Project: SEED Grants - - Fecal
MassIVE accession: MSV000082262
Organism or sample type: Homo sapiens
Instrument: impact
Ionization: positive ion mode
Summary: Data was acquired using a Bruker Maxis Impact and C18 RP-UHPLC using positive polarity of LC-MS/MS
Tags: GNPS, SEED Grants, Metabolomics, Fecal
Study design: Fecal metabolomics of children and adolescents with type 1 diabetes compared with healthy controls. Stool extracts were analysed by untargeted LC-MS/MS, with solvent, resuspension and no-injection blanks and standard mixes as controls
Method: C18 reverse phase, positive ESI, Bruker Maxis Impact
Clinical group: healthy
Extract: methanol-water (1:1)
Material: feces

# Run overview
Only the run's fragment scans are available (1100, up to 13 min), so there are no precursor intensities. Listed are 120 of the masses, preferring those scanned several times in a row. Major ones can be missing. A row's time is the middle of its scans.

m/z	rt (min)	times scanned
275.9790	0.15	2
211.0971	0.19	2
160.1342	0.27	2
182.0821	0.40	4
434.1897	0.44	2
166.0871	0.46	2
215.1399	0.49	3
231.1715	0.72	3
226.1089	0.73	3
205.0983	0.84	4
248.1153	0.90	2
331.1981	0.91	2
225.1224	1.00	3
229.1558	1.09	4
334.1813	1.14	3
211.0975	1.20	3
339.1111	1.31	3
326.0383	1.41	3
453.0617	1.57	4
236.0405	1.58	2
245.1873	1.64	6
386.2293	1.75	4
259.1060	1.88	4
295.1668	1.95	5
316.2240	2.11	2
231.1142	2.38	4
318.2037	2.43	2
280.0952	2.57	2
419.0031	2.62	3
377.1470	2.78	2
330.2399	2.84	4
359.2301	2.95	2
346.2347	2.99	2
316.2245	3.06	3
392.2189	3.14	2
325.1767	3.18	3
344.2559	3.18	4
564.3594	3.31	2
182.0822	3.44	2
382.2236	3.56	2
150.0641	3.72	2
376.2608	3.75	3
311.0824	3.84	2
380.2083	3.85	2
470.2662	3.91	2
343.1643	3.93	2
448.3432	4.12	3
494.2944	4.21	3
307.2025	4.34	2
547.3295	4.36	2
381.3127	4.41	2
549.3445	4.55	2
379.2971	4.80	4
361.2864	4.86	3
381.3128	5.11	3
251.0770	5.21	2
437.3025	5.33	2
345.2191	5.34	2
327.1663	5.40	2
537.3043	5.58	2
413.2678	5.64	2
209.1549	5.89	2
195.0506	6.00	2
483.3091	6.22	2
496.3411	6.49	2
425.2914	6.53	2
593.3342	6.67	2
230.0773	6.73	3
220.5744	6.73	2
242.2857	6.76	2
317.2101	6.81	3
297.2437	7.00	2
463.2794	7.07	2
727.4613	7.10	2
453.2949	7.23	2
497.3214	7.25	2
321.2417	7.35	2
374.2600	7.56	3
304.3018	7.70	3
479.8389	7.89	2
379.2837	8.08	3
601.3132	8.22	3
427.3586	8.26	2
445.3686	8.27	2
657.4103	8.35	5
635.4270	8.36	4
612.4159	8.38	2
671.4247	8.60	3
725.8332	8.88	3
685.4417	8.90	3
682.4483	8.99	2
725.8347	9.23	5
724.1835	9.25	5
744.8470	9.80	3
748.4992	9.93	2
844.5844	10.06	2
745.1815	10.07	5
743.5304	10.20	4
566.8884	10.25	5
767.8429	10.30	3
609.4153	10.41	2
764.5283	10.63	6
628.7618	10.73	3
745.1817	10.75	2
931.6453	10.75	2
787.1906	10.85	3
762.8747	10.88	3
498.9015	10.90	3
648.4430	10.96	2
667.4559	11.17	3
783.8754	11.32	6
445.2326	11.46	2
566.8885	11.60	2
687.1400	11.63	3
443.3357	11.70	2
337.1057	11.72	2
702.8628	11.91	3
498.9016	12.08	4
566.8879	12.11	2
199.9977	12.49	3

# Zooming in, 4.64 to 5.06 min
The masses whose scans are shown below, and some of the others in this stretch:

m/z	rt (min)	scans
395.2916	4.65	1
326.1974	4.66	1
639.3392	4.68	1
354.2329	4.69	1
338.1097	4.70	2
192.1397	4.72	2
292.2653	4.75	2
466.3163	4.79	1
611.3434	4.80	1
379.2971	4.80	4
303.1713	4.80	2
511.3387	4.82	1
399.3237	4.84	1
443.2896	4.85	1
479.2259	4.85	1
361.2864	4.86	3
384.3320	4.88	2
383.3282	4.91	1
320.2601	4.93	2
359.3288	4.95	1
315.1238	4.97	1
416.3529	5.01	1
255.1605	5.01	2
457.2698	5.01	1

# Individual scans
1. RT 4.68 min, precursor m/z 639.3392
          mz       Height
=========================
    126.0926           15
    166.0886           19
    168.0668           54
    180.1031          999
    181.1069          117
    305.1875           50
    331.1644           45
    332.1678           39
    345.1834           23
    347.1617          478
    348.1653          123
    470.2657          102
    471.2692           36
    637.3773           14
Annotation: C34H47N4O8+; most likely C34H46N4O8 as [M+H]+. No structure assigned. Estimated probability 0.77. Class: Tetrapyrroles and derivatives.
Annotated peaks:
470.2657 C26H36N3O5+
347.1617 C18H23N2O5+
305.1875 C17H25N2O3+
180.1031 C10H14NO2+
168.0668 C8H10NO3+

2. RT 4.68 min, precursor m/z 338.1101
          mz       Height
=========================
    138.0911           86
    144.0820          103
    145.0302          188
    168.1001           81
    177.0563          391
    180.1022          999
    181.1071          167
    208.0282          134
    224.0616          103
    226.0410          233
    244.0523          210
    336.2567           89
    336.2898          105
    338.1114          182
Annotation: Fragments with one fitting formula: 144.0820 C10H10N+.

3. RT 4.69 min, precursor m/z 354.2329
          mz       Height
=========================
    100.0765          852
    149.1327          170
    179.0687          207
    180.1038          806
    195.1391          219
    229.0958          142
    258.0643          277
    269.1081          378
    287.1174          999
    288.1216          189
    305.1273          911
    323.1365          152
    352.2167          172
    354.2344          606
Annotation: Unassigned.

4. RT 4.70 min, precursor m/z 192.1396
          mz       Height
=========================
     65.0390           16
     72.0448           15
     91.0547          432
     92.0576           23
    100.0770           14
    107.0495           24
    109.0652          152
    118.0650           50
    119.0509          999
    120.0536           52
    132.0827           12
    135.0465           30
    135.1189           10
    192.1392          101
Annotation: Level 2: DEET | C12H17NO | [M+H]+ | CCN(CC)C(=O)c1cccc(C)c1.
Annotated peaks:
192.1392 precursor
119.0509 C8H7O+ (piece *C(=O)c1cccc(C)c1)
118.0650 C8H8N+ (loss of C4H10O)
109.0652 C7H9O+ (loss of C5H9N)
100.0770 C5H10NO+ (piece *C(=O)N(CC)CC)
91.0547 C7H7+ (piece *c1cccc(C)c1)
72.0448 C3H6NO+

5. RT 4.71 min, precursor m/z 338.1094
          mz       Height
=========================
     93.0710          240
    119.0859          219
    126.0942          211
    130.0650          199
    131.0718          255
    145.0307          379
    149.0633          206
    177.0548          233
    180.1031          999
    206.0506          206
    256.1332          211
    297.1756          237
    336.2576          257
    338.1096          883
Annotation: Fragments with one fitting formula: 131.0718 C6H11O3+, 119.0859 C9H11+, 93.0710 C7H9+.

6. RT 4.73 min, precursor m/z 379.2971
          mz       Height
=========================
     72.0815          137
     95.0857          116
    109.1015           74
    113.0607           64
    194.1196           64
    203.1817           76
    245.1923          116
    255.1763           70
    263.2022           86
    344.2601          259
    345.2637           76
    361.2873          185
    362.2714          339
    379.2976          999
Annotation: Ion formula probably C22H39N2O3+. A better scan would help confirm this. Estimated probability 0.73.
Annotated peaks:
379.2976 precursor
362.2714 C22H36NO3+ (loss of NH3)
361.2873 C22H37N2O2+ (loss of H2O)
344.2601 C22H34NO2+ (loss of H2O + NH3)
263.2022 C17H27O2+
245.1923 C17H25O+
203.1817 C15H23+
194.1196 C11H16NO2+
113.0607 C6H9O2+
109.1015 C8H13+
95.0857 C7H11+
72.0815 C4H10N+

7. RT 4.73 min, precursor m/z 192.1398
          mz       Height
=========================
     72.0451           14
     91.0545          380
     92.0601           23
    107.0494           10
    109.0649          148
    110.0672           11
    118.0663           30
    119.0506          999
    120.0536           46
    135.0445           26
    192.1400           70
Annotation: Ion formula C12H18NO+; adduct and structure open. Estimated probability 1.00. Class: Benzene and substituted derivatives.
Annotated peaks:
192.1400 precursor
119.0506 C8H7O+ (loss of C4H11N)
109.0649 C7H9O+ (loss of C5H9N)
91.0545 C7H7+

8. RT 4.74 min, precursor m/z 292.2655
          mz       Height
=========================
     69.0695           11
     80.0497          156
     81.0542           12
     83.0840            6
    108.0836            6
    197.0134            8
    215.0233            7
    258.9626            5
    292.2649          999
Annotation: Ion formula probably C19H34NO+. Estimated probability 0.73.
Annotated peaks:
292.2649 precursor
80.0497 C5H6N+
69.0695 C5H9+

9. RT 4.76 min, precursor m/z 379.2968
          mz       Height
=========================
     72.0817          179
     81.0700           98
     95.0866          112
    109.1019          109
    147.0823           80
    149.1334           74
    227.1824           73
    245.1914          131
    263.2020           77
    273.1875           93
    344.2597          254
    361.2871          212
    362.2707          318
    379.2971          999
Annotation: C22H39N2O3+; most likely C22H38N2O3 as [M+H]+. No structure assigned. Estimated probability 0.80.
Annotated peaks:
379.2971 precursor
362.2707 C22H36NO3+ (loss of NH3)
361.2871 C22H37N2O2+ (loss of H2O)
344.2597 C22H34NO2+ (loss of H2O + NH3)
263.2020 C17H27O2+
245.1914 C17H25O+
149.1334 C11H17+
147.0823 C10H11O+
109.1019 C8H13+
95.0866 C7H11+
81.0700 C6H9+
72.0817 C4H10N+

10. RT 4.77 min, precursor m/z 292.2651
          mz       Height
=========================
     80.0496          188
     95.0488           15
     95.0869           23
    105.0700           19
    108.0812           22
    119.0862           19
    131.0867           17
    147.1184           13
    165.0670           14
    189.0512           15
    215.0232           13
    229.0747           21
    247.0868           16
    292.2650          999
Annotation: Ion formula C19H34NO+; adduct and structure open. Estimated probability 0.91.
Annotated peaks:
292.2650 precursor
147.1184 C11H15+
131.0867 C10H11+
119.0862 C9H11+
108.0812 C7H10N+
105.0700 C8H9+
95.0869 C7H11+
95.0488 C6H7O+
80.0496 C5H6N+

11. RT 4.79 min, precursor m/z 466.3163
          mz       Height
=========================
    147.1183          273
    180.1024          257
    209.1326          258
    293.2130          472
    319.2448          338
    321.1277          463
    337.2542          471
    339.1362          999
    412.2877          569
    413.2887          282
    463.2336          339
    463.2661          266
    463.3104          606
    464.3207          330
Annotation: Ion formula probably C26H44NO6+. Estimated probability 0.84. Class: Steroids and steroid derivatives.
Annotated peaks:
412.2877 C26H38NO3+ (loss of 3 H2O)
337.2542 C24H33O+
319.2448 C24H31+
293.2130 C18H29O3+
209.1326 C16H17+
180.1024 C10H14NO2+
147.1183 C11H15+

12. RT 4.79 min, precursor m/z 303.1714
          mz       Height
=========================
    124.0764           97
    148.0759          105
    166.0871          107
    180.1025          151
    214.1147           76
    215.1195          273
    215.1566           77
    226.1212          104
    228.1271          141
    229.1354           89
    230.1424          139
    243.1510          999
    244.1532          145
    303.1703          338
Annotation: Tentatively CCC1=C(C)C(=O)NC1=Cc1[nH]c(C)c(CCC(=O)O)c1C or a related isomer (C17H22N2O3, [M+H]+). Estimated probability 0.51. Class: Tetrapyrroles and derivatives.
Annotated peaks:
303.1703 precursor
243.1510 C15H19N2O+ (loss of C2H4O2)
230.1424 C14H18N2O+•
229.1354 C14H17N2O+ (loss of C3H6O2)
228.1271 C14H16N2O+•
215.1566 C14H19N2+ (loss of C3H4O3)
215.1195 C13H15N2O+ (loss of C4H8O2)
180.1025 C10H14NO2+
166.0871 C9H12NO2+
148.0759 C9H10NO+
124.0764 C7H10NO+
Possible structures for C17H22N2O3 [M+H]+ (probability):
CCC1=C(C)C(=O)NC1=Cc1[nH]c(C)c(CCC(=O)O)c1C 20%
CCC1=C(CC)C(=Cc2[nH]cc(CCC(=O)O)c2C)NC1=O 4%
CCC1=C(C)C(=O)NC1=Cc1cc(C)c(CCCC(=O)O)[nH]1 3%
none of these 73%

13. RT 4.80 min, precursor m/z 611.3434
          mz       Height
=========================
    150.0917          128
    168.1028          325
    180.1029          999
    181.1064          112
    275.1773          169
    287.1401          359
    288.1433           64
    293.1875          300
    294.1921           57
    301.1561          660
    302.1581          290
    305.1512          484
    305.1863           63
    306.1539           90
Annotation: Ion formula probably C33H47N4O7+. A better scan would help confirm this. Estimated probability 0.78.
Annotated peaks:
305.1863 C17H25N2O3+
305.1512 C16H21N2O4+
301.1561 C17H21N2O3+
293.1875 C16H25N2O3+
287.1401 C16H19N2O3+
275.1773 C16H23N2O2+
180.1029 C10H14NO2+
168.1028 C9H14NO2+
150.0917 C9H12NO+

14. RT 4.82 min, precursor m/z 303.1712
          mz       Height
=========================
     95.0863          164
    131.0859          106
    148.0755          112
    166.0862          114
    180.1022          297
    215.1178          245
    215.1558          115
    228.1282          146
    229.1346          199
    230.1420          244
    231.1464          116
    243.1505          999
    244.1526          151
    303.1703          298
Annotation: Ion formula probably C17H23N2O3+. Estimated probability 0.53.
Annotated peaks:
303.1703 precursor
243.1505 C15H19N2O+ (loss of C2H4O2)
230.1420 C14H18N2O+•
229.1346 C14H17N2O+ (loss of C3H6O2)
228.1282 C14H16N2O+•
215.1558 C14H19N2+ (loss of C3H4O3)
215.1178 C13H15N2O+ (loss of C4H8O2)
180.1022 C10H14NO2+
166.0862 C9H12NO2+
148.0755 C9H10NO+
131.0859 C10H11+
95.0863 C7H11+

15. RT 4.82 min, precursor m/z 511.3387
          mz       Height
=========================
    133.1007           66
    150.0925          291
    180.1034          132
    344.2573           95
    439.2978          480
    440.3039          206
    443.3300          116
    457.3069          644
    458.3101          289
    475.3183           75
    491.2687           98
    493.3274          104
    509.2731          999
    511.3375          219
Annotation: Losses from the precursor: H2O to 493.3274, 3 H2O to 457.3069.

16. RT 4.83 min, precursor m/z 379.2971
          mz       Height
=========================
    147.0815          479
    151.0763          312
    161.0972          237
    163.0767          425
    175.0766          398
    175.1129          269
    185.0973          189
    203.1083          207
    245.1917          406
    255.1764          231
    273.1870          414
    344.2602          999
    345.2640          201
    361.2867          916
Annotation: Ion formula probably C22H39N2O3+. Estimated probability 0.54.
Annotated peaks:
361.2867 C22H37N2O2+ (loss of H2O)
344.2602 C22H34NO2+ (loss of H2O + NH3)
245.1917 C17H25O+
203.1083 C13H15O2+
185.0973 C13H13O+
175.1129 C12H15O+
175.0766 C11H11O2+
163.0767 C10H11O2+
161.0972 C11H13O+
151.0763 C9H11O2+
147.0815 C10H11O+

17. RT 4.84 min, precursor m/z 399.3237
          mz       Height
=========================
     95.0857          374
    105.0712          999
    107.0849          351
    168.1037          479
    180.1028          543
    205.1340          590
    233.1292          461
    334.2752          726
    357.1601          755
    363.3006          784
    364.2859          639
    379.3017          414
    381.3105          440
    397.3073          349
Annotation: Ion formula probably C22H43N2O4+. Estimated probability 0.57.
Annotated peaks:
381.3105 C22H41N2O3+ (loss of H2O)
364.2859 C22H38NO3+ (loss of H2O + NH3)
363.3006 C22H39N2O2+ (loss of 2 H2O)
334.2752 C21H36NO2+
205.1340 C12H17N2O+
180.1028 C10H14NO2+
168.1037 C9H14NO2+
107.0849 C8H11+
105.0712 C8H9+
95.0857 C7H11+

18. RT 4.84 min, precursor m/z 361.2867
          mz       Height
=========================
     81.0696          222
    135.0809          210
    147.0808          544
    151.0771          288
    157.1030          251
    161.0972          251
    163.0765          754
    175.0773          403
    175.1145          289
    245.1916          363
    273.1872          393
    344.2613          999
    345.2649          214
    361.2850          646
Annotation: Appears at about the same time as scan 9, and the two masses fit one molecule, C22H38N2O3, as [M+H]+ there and [M+H-H2O]+ here. That would make the ion C22H37N2O2+.
Annotated peaks:
361.2850 precursor
344.2613 C22H34NO2+ (loss of NH3)
273.1872 C18H25O2+ (loss of C4H12N2)
245.1916 C17H25O+
175.0773 C11H11O2+
163.0765 C10H11O2+
161.0972 C11H13O+
157.1030 C12H13+
151.0771 C9H11O2+
147.0808 C10H11O+
135.0809 C9H11O+
81.0696 C6H9+

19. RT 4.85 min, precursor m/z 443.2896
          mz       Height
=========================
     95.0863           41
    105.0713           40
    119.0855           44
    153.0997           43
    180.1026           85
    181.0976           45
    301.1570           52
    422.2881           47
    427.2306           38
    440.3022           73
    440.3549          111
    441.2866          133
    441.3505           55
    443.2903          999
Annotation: Fragments with one fitting formula: 105.0713 C8H9+, 95.0863 C7H11+.

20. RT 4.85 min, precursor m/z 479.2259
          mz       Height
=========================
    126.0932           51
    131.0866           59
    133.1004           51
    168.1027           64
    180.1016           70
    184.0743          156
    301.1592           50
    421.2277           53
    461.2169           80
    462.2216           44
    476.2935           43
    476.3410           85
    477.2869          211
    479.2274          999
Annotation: Losses from the precursor: H2O to 461.2169. Fragments with one fitting formula: 131.0866 C10H11+, 126.0932 C7H12NO+.

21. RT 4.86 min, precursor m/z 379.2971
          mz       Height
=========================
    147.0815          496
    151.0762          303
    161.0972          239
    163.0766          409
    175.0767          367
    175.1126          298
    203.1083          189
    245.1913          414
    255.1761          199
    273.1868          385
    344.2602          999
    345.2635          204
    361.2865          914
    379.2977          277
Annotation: Ion formula probably C22H39N2O3+. Estimated probability 0.81.
Annotated peaks:
379.2977 precursor
361.2865 C22H37N2O2+ (loss of H2O)
344.2602 C22H34NO2+ (loss of H2O + NH3)
245.1913 C17H25O+
203.1083 C13H15O2+
175.1126 C12H15O+
175.0767 C11H11O2+
163.0766 C10H11O2+
161.0972 C11H13O+
151.0762 C9H11O2+
147.0815 C10H11O+

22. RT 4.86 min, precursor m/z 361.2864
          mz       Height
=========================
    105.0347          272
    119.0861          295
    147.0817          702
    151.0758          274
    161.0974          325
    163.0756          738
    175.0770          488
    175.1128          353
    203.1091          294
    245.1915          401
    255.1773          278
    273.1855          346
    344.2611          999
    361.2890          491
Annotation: Elutes with scan 9, and the two masses fit one molecule, C22H38N2O3, as [M+H]+ there and [M+H-H2O]+ here. The ion is then C22H37N2O2+.
Annotated peaks:
361.2890 precursor
344.2611 C22H34NO2+ (loss of NH3)
273.1855 C18H25O2+ (loss of C4H12N2)
245.1915 C17H25O+
203.1091 C13H15O2+
175.1128 C12H15O+
175.0770 C11H11O2+
163.0756 C10H11O2+
161.0974 C11H13O+
151.0758 C9H11O2+
147.0817 C10H11O+
119.0861 C9H11+
105.0347 C7H5O+

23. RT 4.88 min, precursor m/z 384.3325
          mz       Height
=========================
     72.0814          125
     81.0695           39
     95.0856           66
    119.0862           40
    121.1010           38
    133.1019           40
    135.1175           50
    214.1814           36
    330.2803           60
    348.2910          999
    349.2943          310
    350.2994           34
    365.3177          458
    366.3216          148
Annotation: Ion formula probably C22H43N2O3+. What was isolated is the M+1 isotope of that ion. Estimated probability 0.74.

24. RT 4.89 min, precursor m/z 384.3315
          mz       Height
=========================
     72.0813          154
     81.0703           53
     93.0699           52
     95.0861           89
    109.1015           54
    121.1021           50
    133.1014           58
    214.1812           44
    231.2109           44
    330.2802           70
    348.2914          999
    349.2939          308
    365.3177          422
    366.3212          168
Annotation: C22H43N2O3+; most likely C22H42N2O3 as [M+H]+. No structure assigned. What was isolated is the M+1 isotope of that ion. Estimated probability 0.72.

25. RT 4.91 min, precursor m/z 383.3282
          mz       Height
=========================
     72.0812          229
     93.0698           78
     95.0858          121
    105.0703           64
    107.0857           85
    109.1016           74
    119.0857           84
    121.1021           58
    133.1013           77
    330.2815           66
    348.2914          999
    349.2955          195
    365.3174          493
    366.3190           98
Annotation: C22H43N2O3+; most likely C22H42N2O3 as [M+H]+. No structure assigned. Estimated probability 0.84.
Annotated peaks:
365.3174 C22H41N2O2+ (loss of H2O)
348.2914 C22H38NO2+ (loss of H2O + NH3)
330.2815 C22H36NO+ (loss of 2 H2O + NH3)
133.1013 C10H13+
121.1021 C9H13+
119.0857 C9H11+
109.1016 C8H13+
107.0857 C8H11+
105.0703 C8H9+
95.0858 C7H11+
93.0698 C7H9+
72.0812 C4H10N+

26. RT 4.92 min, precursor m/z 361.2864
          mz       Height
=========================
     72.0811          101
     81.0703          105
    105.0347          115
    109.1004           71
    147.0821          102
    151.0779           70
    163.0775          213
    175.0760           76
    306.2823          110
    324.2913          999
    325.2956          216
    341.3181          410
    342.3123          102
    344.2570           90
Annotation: Appears at about the same time as scan 9, and the two masses fit one molecule, C22H38N2O3, as [M+H]+ there and [M+H-H2O]+ here. The ion is then C22H37N2O2+.

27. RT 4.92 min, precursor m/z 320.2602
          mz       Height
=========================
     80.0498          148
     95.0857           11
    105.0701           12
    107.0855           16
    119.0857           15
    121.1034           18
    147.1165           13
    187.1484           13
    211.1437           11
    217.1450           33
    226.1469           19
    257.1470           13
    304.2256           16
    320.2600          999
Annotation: Ion formula probably C20H34NO2+. Estimated probability 0.86.
Annotated peaks:
320.2600 precursor
187.1484 C14H19+
147.1165 C11H15+
119.0857 C9H11+
107.0855 C8H11+
105.0701 C8H9+
95.0857 C7H11+
80.0498 C5H6N+

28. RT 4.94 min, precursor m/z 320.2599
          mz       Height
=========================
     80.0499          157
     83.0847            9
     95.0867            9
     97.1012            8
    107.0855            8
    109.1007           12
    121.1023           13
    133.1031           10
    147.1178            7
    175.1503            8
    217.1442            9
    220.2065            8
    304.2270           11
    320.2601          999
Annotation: Tentatively 15-pyridin-1-ium-1-ylpentadecanoic acid, O=C(O)CCCCCCCCCCCCCC[n+]1ccccc1 or a related isomer (C20H34NO2, [M]+). Estimated probability 0.61.
Annotated peaks:
320.2601 precursor
304.2270 C19H30NO2+ (loss of CH4)
220.2065 C15H26N+
175.1503 C13H19+
147.1178 C11H15+
133.1031 C10H13+
121.1023 C9H13+
109.1007 C8H13+
107.0855 C8H11+
97.1012 C7H13+
95.0867 C7H11+
80.0499 C5H6N+

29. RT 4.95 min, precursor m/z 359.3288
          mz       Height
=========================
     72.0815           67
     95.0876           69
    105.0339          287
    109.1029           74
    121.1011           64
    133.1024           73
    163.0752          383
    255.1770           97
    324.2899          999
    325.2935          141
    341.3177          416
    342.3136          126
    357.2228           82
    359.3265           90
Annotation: Ion formula probably C20H43N2O3+. Estimated probability 0.68.
Annotated peaks:
359.3265 precursor
341.3177 C20H41N2O2+ (loss of H2O)
324.2899 C20H38NO2+ (loss of H2O + NH3)
133.1024 C10H13+
121.1011 C9H13+
109.1029 C8H13+
105.0339 C7H5O+
72.0815 C4H10N+

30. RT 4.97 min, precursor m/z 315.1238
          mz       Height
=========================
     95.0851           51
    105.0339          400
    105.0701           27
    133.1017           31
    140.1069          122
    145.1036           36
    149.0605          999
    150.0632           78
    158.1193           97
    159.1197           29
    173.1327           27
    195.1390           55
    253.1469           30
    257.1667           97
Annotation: [M+H]+ of C18H18O5, probably Diethylene glycol dibenzoate, O=C(OCCOCCOC(=O)c1ccccc1)c1ccccc1. Estimated probability 0.79. Class: Benzene and substituted derivatives.
Annotated peaks:
149.0605 C9H9O2+ (piece *CCOC(=O)c1ccccc1)
105.0339 C7H5O+ benzoyl
95.0851 C7H11+
Possible structures for C18H18O5 [M+H]+ (probability):
Diethylene glycol dibenzoate, O=C(OCCOCCOC(=O)c1ccccc1)c1ccccc1 79%
none of these 21%

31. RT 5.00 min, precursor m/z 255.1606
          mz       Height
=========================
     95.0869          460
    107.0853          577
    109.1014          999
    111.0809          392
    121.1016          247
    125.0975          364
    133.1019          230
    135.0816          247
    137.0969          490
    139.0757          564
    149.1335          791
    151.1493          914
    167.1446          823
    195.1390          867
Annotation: Ion formula C14H23O4+; adduct and structure open. Estimated probability 1.00.
Annotated peaks:
195.1390 C12H19O2+ (loss of C2H4O2)
167.1446 C11H19O+ (loss of C3H4O3)
151.1493 C11H19+
149.1335 C11H17+
139.0757 C8H11O2+
137.0969 C9H13O+
135.0816 C9H11O+
133.1019 C10H13+
125.0975 C8H13O+
121.1016 C9H13+
111.0809 C7H11O+
109.1014 C8H13+
107.0853 C8H11+
95.0869 C7H11+

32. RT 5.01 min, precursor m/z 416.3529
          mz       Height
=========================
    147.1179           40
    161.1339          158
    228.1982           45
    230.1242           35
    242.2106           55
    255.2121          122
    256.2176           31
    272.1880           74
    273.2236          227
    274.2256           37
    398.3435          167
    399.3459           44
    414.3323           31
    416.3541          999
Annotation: Tentative: Tomatidine (C27H45NO2, [M+H]+), CC1CCC2(NC1)OC1CC3C4CCC5CC(O)CCC5(C)C4CCC3(C)C1C2C, or a close isomer. Compound class: Steroids and steroid derivatives.
Annotated peaks:
416.3541 precursor
398.3435 C27H44NO+ (loss of H2O)
273.2236 C19H29O+
255.2121 C19H27+
161.1339 C12H17+
147.1179 C11H15+

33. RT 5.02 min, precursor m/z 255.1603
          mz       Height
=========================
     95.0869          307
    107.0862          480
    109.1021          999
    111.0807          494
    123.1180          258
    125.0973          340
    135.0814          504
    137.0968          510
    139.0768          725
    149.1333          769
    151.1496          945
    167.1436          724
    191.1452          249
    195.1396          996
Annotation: Ion formula C14H23O4+; adduct and structure open. Estimated probability 1.00.
Annotated peaks:
195.1396 C12H19O2+ (loss of C2H4O2)
191.1452 C13H19O+ (loss of CH2O2 + H2O)
167.1436 C11H19O+ (loss of C3H4O3)
151.1496 C11H19+
149.1333 C11H17+
139.0768 C8H11O2+
137.0968 C9H13O+
135.0814 C9H11O+
125.0973 C8H13O+
123.1180 C9H15+
111.0807 C7H11O+
109.1021 C8H13+
107.0862 C8H11+
95.0869 C7H11+

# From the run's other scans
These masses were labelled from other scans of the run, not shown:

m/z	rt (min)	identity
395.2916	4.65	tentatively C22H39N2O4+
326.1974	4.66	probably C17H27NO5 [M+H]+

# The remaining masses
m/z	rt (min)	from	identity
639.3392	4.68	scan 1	probably C34H46N4O8 [M+H]+
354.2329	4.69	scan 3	unassigned
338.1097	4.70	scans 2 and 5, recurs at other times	unassigned (perhaps background, or a peak's tail)
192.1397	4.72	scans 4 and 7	putatively DEET, C12H17NO [M+H]+
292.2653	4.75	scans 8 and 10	tentatively C19H34NO+
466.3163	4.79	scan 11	tentatively C26H44NO6+
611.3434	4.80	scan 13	tentatively C33H47N4O7+
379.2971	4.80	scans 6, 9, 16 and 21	probably C22H38N2O3 [M+H]+
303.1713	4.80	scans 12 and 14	tentatively CCC1=C(C)C(=O)NC1=Cc1[nH]c(C)c(CCC(=O)O)c1C or an isomer, C17H22N2O3 [M+H]+
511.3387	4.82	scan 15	unassigned
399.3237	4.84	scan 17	tentatively C22H43N2O4+
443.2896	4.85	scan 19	unassigned
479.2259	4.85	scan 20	unassigned
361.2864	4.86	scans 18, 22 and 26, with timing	probably [M+H-H2O]+ of the molecule that gives 379.2971 (C22H38N2O3)
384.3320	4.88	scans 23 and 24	perhaps an isotope peak of C22H43N2O3+
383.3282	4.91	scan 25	probably C22H42N2O3 [M+H]+
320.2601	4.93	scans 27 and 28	tentatively 15-pyridin-1-ium-1-ylpentadecanoic acid or an isomer, C20H34NO2 [M]+
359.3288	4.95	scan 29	tentatively C20H43N2O3+
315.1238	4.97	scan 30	likely Diethylene glycol dibenzoate, C18H18O5 [M+H]+, usually a lab contaminant
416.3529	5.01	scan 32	tentatively Tomatidine or an isomer, C27H45NO2 [M+H]+
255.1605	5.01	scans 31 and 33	C14H23O4+
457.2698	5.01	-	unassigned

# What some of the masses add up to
- At 4.80 min, 2 masses probably come from one molecule, C22H38N2O3: 379.2971 [M+H]+ and 361.2864 [M+H-H2O]+.